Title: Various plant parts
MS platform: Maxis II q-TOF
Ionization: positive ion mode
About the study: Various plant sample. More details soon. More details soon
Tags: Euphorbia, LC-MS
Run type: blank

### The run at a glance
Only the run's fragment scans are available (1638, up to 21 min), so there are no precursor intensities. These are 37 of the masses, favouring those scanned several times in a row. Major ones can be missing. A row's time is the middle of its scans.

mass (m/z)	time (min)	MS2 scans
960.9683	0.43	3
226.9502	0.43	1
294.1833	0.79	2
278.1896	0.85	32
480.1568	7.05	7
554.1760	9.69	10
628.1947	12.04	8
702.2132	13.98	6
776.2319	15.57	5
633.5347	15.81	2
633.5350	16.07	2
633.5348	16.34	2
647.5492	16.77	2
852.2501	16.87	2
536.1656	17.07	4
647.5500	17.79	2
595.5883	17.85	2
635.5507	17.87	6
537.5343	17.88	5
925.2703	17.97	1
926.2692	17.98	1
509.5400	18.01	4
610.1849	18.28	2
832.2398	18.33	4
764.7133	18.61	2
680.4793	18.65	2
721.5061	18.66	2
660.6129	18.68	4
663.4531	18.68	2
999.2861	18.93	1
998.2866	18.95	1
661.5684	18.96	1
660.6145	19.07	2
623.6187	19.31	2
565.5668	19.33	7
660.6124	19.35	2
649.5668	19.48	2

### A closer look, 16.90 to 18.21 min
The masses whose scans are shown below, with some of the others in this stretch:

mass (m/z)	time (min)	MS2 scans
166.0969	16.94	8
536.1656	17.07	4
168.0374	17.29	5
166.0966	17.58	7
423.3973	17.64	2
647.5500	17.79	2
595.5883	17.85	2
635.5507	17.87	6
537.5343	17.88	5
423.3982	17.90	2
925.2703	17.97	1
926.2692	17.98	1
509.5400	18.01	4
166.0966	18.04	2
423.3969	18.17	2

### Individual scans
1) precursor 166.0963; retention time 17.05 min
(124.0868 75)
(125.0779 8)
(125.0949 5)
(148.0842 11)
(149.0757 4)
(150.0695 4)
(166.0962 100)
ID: Likely formula C8H11N3O ([M+H]+, ion C8H12N3O+). A better scan would help confirm this. Estimated probability 0.91.
Possible structures for C8H11N3O [M+H]+ (probability):
N-(2,5-dimethylpyrimidin-4-yl)acetamide, CC(=O)Nc1nc(C)ncc1C (in silico) 7%
N-(2,6-dimethylpyrimidin-4-yl)acetamide, CC(=O)Nc1cc(C)nc(C)n1 (in silico) 6%
N-(4,6-dimethylpyrimidin-2-yl)acetamide, CC(=O)Nc1nc(C)cc(C)n1 5%
something else 82%
Annotated peaks:
124.0868 C6H10N3+
166.0962 C8H12N3O+ precursor

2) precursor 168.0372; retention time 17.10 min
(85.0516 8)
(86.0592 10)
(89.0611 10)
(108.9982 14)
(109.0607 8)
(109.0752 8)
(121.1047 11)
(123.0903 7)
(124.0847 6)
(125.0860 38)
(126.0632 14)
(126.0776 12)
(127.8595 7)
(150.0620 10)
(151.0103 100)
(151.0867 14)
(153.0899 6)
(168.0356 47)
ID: Precursor loses NH3 to 151.0103. No confident formula. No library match.

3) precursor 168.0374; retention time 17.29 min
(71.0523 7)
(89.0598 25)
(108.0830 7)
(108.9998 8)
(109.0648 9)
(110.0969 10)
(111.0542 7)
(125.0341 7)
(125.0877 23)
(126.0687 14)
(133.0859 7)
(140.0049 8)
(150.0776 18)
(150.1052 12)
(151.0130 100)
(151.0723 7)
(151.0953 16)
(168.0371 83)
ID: Fragments with one fitting formula: 89.0598 C4H9O2+. Often a marker: 89.0598 (polyethylene glycol unit); isomers are possible. No confident formula. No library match.

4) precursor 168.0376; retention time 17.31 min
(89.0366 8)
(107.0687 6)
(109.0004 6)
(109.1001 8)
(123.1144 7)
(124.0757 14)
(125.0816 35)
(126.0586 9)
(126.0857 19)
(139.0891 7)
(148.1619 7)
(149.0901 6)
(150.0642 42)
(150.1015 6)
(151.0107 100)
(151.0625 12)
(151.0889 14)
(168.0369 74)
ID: Precursor loses NH3 to 151.0107. No confident formula. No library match.

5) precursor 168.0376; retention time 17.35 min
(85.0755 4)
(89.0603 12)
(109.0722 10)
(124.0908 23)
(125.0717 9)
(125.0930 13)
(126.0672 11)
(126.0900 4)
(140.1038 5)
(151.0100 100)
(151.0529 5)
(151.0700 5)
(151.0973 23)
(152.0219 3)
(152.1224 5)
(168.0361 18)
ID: Precursor loses NH3 to 151.0100. No confident formula. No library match.

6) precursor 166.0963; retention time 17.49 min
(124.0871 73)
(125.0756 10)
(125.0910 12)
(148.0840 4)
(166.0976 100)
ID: Likely formula C8H11N3O ([M+H]+, ion C8H12N3O+). A better scan would help confirm this. Estimated probability 0.80.
Possible structures for C8H11N3O [M+H]+ (probability):
CC(=O)Nc1ccc(C)c(N)n1 (in silico) 7%
CC(=O)Nc1cc(C)cc(N)n1 (in silico) 3%
CC(=O)Nc1nc(N)ccc1C (in silico) 3%
something else 87%
Annotated peaks:
124.0871 C6H10N3+
166.0976 C8H12N3O+ precursor

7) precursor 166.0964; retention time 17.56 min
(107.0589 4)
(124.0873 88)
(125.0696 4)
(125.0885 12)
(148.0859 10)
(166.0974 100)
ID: Likely formula C8H11N3O ([M+H]+, ion C8H12N3O+). Estimated probability 0.87. Likely class: Organonitrogen compounds. A better scan would help confirm this.
Annotated peaks:
107.0589 C6H7N2+
124.0873 C6H10N3+
125.0696 C6H9N2O+
148.0859 C8H10N3+
166.0974 C8H12N3O+ precursor

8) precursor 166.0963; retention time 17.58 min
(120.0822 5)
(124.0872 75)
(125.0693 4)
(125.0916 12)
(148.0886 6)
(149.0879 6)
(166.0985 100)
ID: Likely formula C8H11N3O ([M+H]+, ion C8H12N3O+). A better scan would help confirm this. Estimated probability 0.84.
Annotated peaks:
124.0872 C6H10N3+
125.0693 C6H9N2O+
166.0985 C8H12N3O+ precursor

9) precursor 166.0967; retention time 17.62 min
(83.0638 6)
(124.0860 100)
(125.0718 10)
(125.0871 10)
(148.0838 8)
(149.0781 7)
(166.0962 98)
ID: Likely formula C8H11N3O ([M+H]+, ion C8H12N3O+). A better scan would help confirm this. Estimated probability 0.79.
Annotated peaks:
124.0860 C6H10N3+
125.0718 C6H9N2O+
166.0962 C8H12N3O+ precursor

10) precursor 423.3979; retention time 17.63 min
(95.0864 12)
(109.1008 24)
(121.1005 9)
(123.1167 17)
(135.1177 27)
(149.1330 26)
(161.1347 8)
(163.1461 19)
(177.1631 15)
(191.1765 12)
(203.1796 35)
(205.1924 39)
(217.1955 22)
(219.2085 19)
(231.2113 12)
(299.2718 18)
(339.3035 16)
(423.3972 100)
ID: Ion formula probably C31H51+. Estimated probability 0.80.
Annotated peaks:
95.0864 C7H11+
109.1008 C8H13+
121.1005 C9H13+
123.1167 C9H15+
135.1177 C10H15+
149.1330 C11H17+
163.1461 C12H19+
177.1631 C13H21+
203.1796 C15H23+
205.1924 C15H25+
217.1955 C16H25+
219.2085 C16H27+
231.2113 C17H27+
299.2718 C22H35+
339.3035 C25H39+
423.3972 C31H51+ precursor

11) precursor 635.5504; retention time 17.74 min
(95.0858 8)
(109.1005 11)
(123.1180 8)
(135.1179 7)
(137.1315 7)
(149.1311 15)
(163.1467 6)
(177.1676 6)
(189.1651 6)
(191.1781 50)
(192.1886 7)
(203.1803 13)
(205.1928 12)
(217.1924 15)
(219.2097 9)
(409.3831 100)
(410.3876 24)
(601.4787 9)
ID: Fragments with one fitting formula: 135.1179 C10H15+, 123.1180 C9H15+, 95.0858 C7H11+. No confident formula. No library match.

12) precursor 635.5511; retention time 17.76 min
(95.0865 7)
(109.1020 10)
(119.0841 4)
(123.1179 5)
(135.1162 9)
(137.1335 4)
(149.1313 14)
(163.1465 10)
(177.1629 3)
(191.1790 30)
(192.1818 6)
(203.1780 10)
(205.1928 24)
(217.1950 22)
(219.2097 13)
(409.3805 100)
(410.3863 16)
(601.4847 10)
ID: Fragments with one fitting formula: 123.1179 C9H15+, 109.1020 C8H13+, 95.0865 C7H11+. No confident formula. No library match.

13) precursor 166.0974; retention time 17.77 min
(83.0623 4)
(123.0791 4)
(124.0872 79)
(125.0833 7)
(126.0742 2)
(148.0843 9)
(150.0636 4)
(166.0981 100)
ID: Likely formula C8H11N3O ([M+H]+, ion C8H12N3O+). A better scan would help confirm this. Estimated probability 0.83.
Possible structures for C8H11N3O [M+H]+ (probability):
CC(=O)Nc1ccc(C)c(N)n1 (in silico) 7%
CC(=O)Nc1cc(C)cc(N)n1 (in silico) 3%
CC(=O)Nc1nc(N)ccc1C (in silico) 3%
something else 87%
Annotated peaks:
124.0872 C6H10N3+
166.0981 C8H12N3O+ precursor

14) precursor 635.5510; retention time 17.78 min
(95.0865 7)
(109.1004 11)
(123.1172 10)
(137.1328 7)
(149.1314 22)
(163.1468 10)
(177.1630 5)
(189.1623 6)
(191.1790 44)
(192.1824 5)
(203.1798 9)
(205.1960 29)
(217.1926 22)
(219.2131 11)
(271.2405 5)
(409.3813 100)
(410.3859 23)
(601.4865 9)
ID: Fragments with one fitting formula: 137.1328 C10H17+, 123.1172 C9H15+, 95.0865 C7H11+. No confident formula. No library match.

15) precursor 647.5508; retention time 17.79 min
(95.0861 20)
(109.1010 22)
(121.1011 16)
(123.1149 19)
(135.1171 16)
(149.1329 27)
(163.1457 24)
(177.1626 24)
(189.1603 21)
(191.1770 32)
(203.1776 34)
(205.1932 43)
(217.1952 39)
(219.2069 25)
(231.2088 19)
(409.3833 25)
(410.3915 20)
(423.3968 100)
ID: Fragments with one fitting formula: 149.1329 C11H17+, 135.1171 C10H15+, 95.0861 C7H11+. No confident formula. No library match.

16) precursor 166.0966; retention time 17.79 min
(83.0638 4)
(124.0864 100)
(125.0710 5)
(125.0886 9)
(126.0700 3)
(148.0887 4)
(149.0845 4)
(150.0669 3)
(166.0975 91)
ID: Likely formula C8H11N3O ([M+H]+, ion C8H12N3O+). A better scan would help confirm this. Estimated probability 0.82.
Possible structures for C8H11N3O [M+H]+ (probability):
CC(=O)Nc1ccc(C)c(N)n1 (in silico) 7%
CC(=O)Nc1cc(C)cc(N)n1 (in silico) 3%
CC(=O)Nc1nc(N)ccc1C (in silico) 3%
something else 87%
Annotated peaks:
124.0864 C6H10N3+
125.0710 C6H9N2O+
166.0975 C8H12N3O+ precursor

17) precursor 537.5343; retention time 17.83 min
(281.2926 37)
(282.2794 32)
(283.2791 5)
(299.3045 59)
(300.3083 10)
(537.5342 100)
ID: Tentatively N-[2-(hexadecanoylamino)ethyl]hexadecanamide, CCCCCCCCCCCCCCCC(=O)NCCNC(=O)CCCCCCCCCCCCCCC or a related isomer (C34H68N2O2, [M+H]+). Estimated probability 0.66.
Annotated peaks:
281.2926 C18H37N2+
282.2794 C18H36NO+
299.3045 C18H39N2O+
537.5342 C34H69N2O2+ precursor

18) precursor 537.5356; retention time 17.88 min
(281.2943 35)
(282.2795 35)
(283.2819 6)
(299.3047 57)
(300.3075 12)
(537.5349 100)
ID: Tentatively N-[2-(hexadecanoylamino)ethyl]hexadecanamide, CCCCCCCCCCCCCCCC(=O)NCCNC(=O)CCCCCCCCCCCCCCC or a related isomer (C34H68N2O2, [M+H]+). Estimated probability 0.66.
Annotated peaks:
281.2943 C18H37N2+
282.2795 C18H36NO+
299.3047 C18H39N2O+
537.5349 C34H69N2O2+ precursor

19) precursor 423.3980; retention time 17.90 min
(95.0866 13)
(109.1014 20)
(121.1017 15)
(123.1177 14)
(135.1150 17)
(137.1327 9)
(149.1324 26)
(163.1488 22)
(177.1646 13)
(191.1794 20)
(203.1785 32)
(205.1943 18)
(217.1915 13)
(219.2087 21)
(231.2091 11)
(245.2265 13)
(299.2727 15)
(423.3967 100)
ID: Ion formula probably C31H51+. Estimated probability 0.81.
Annotated peaks:
95.0866 C7H11+
109.1014 C8H13+
121.1017 C9H13+
123.1177 C9H15+
135.1150 C10H15+
137.1327 C10H17+
149.1324 C11H17+
163.1488 C12H19+
177.1646 C13H21+
191.1794 C14H23+
203.1785 C15H23+
205.1943 C15H25+
219.2087 C16H27+
231.2091 C17H27+
245.2265 C18H29+
299.2727 C22H35+
423.3967 C31H51+ precursor

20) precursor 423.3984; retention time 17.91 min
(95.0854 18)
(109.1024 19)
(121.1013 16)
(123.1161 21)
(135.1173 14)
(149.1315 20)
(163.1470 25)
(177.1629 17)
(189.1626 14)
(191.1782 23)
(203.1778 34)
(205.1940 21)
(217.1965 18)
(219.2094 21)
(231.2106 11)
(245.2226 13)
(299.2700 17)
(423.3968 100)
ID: Ion formula probably C31H51+. Estimated probability 0.81.
Annotated peaks:
95.0854 C7H11+
109.1024 C8H13+
121.1013 C9H13+
123.1161 C9H15+
135.1173 C10H15+
149.1315 C11H17+
163.1470 C12H19+
177.1629 C13H21+
189.1626 C14H21+
191.1782 C14H23+
203.1778 C15H23+
205.1940 C15H25+
217.1965 C16H25+
219.2094 C16H27+
231.2106 C17H27+
299.2700 C22H35+
423.3968 C31H51+ precursor

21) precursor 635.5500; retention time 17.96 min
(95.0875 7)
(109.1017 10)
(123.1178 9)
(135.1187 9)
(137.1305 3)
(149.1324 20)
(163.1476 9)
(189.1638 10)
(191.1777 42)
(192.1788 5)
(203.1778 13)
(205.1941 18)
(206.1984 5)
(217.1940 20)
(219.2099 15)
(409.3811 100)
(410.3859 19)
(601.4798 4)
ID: Ion formula probably C40H73O5+. What was isolated is the M+2 isotope of that ion. Estimated probability 0.67.

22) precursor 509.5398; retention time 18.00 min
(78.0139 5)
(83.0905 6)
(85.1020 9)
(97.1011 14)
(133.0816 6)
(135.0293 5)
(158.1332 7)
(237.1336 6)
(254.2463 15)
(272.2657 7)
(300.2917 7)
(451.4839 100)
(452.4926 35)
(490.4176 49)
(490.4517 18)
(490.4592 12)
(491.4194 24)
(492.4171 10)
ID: Fragments with one fitting formula: 97.1011 C7H13+, 85.1020 C6H13+. No confident formula. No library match.

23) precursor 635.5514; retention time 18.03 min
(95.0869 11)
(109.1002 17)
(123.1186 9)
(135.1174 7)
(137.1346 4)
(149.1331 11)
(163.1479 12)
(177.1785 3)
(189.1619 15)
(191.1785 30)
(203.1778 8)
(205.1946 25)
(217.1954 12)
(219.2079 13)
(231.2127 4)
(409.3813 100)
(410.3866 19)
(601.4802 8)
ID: Ion formula probably C40H73O5+. What was isolated is the M+2 isotope of that ion. Estimated probability 0.67.

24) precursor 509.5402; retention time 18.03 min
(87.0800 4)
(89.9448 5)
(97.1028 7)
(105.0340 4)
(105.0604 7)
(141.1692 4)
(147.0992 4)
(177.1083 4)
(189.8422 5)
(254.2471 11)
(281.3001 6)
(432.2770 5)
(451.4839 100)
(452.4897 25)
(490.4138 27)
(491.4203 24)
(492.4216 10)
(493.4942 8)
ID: Fragments with one fitting formula: 97.1028 C7H13+. Tentative formulas, best first: C33H69N2O+, score 0.17. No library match.

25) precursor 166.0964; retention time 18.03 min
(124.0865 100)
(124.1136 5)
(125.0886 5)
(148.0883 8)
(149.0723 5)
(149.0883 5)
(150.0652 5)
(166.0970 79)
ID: Likely formula C8H11N3O ([M+H]+, ion C8H12N3O+). Estimated probability 0.86.
Possible structures for C8H11N3O [M+H]+ (probability):
CC(=O)Nc1ccc(C)c(N)n1 (in silico) 8%
CC(=O)Nc1cc(C)cc(N)n1 (in silico) 4%
CC(=O)Nc1nc(N)ccc1C (in silico) 3%
something else 85%
Annotated peaks:
124.0865 C6H10N3+
148.0883 C8H10N3+
149.0723 C8H9N2O+
150.0652 C7H8N3O+
166.0970 C8H12N3O+ precursor

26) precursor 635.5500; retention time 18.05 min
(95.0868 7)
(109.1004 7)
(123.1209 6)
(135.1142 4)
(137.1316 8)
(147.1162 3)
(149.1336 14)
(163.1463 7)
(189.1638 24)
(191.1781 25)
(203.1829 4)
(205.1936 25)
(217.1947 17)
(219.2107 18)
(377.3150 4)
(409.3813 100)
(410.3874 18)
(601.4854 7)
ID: Ion formula probably C40H73O5+. What was isolated is the M+2 isotope of that ion. Estimated probability 0.53.

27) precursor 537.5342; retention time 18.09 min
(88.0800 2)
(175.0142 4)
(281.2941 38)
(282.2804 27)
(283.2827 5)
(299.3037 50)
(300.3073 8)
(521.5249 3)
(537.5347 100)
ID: Tentatively N-[2-(hexadecanoylamino)ethyl]hexadecanamide, CCCCCCCCCCCCCCCC(=O)NCCNC(=O)CCCCCCCCCCCCCCC or a related isomer (C34H68N2O2, [M+H]+). Estimated probability 0.65.
Annotated peaks:
281.2941 C18H37N2+
282.2804 C18H36NO+
299.3037 C18H39N2O+
537.5347 C34H69N2O2+ precursor

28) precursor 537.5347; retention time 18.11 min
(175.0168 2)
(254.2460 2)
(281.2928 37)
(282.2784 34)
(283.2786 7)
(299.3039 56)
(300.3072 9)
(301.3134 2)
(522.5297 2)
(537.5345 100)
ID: Tentatively N-[2-(hexadecanoylamino)ethyl]hexadecanamide, CCCCCCCCCCCCCCCC(=O)NCCNC(=O)CCCCCCCCCCCCCCC or a related isomer (C34H68N2O2, [M+H]+). Estimated probability 0.65.
Annotated peaks:
281.2928 C18H37N2+
282.2784 C18H36NO+
299.3039 C18H39N2O+
537.5345 C34H69N2O2+ precursor

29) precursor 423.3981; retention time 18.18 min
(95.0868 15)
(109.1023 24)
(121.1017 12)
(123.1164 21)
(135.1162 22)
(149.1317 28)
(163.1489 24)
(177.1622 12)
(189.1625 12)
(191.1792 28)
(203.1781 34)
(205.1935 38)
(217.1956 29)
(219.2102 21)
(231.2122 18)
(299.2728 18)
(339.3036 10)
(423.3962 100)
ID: Ion formula probably C31H51+. Estimated probability 0.80.
Annotated peaks:
95.0868 C7H11+
109.1023 C8H13+
121.1017 C9H13+
123.1164 C9H15+
135.1162 C10H15+
149.1317 C11H17+
163.1489 C12H19+
177.1622 C13H21+
189.1625 C14H21+
191.1792 C14H23+
203.1781 C15H23+
205.1935 C15H25+
217.1956 C16H25+
219.2102 C16H27+
231.2122 C17H27+
299.2728 C22H35+
339.3036 C25H39+
423.3962 C31H51+ precursor

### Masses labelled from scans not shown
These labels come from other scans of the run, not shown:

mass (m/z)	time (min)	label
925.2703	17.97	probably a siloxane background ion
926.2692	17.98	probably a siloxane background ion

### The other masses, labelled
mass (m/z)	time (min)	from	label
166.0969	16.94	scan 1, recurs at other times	probably C8H11N3O [M+H]+ (perhaps background, or a peak's tail)
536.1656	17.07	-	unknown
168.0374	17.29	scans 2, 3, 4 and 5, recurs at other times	unknown (perhaps background, or a peak's tail)
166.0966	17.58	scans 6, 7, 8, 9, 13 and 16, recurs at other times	probably C8H11N3O [M+H]+ (perhaps background, or a peak's tail)
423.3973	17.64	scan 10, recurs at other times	tentatively C31H51+ (perhaps background, or a peak's tail)
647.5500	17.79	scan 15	unknown
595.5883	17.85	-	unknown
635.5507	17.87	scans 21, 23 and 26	perhaps an isotope peak of C40H73O5+
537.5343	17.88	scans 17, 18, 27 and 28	tentatively N-[2-(hexadecanoylamino)ethyl]hexadecanamide or an isomer, C34H68N2O2 [M+H]+, usually a lab contaminant
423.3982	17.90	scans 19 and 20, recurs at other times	tentatively C31H51+ (perhaps background, or a peak's tail)
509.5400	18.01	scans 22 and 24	unknown
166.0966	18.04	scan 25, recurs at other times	probably C8H11N3O [M+H]+ (perhaps background, or a peak's tail)
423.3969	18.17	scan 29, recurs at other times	tentatively C31H51+ (perhaps background, or a peak's tail)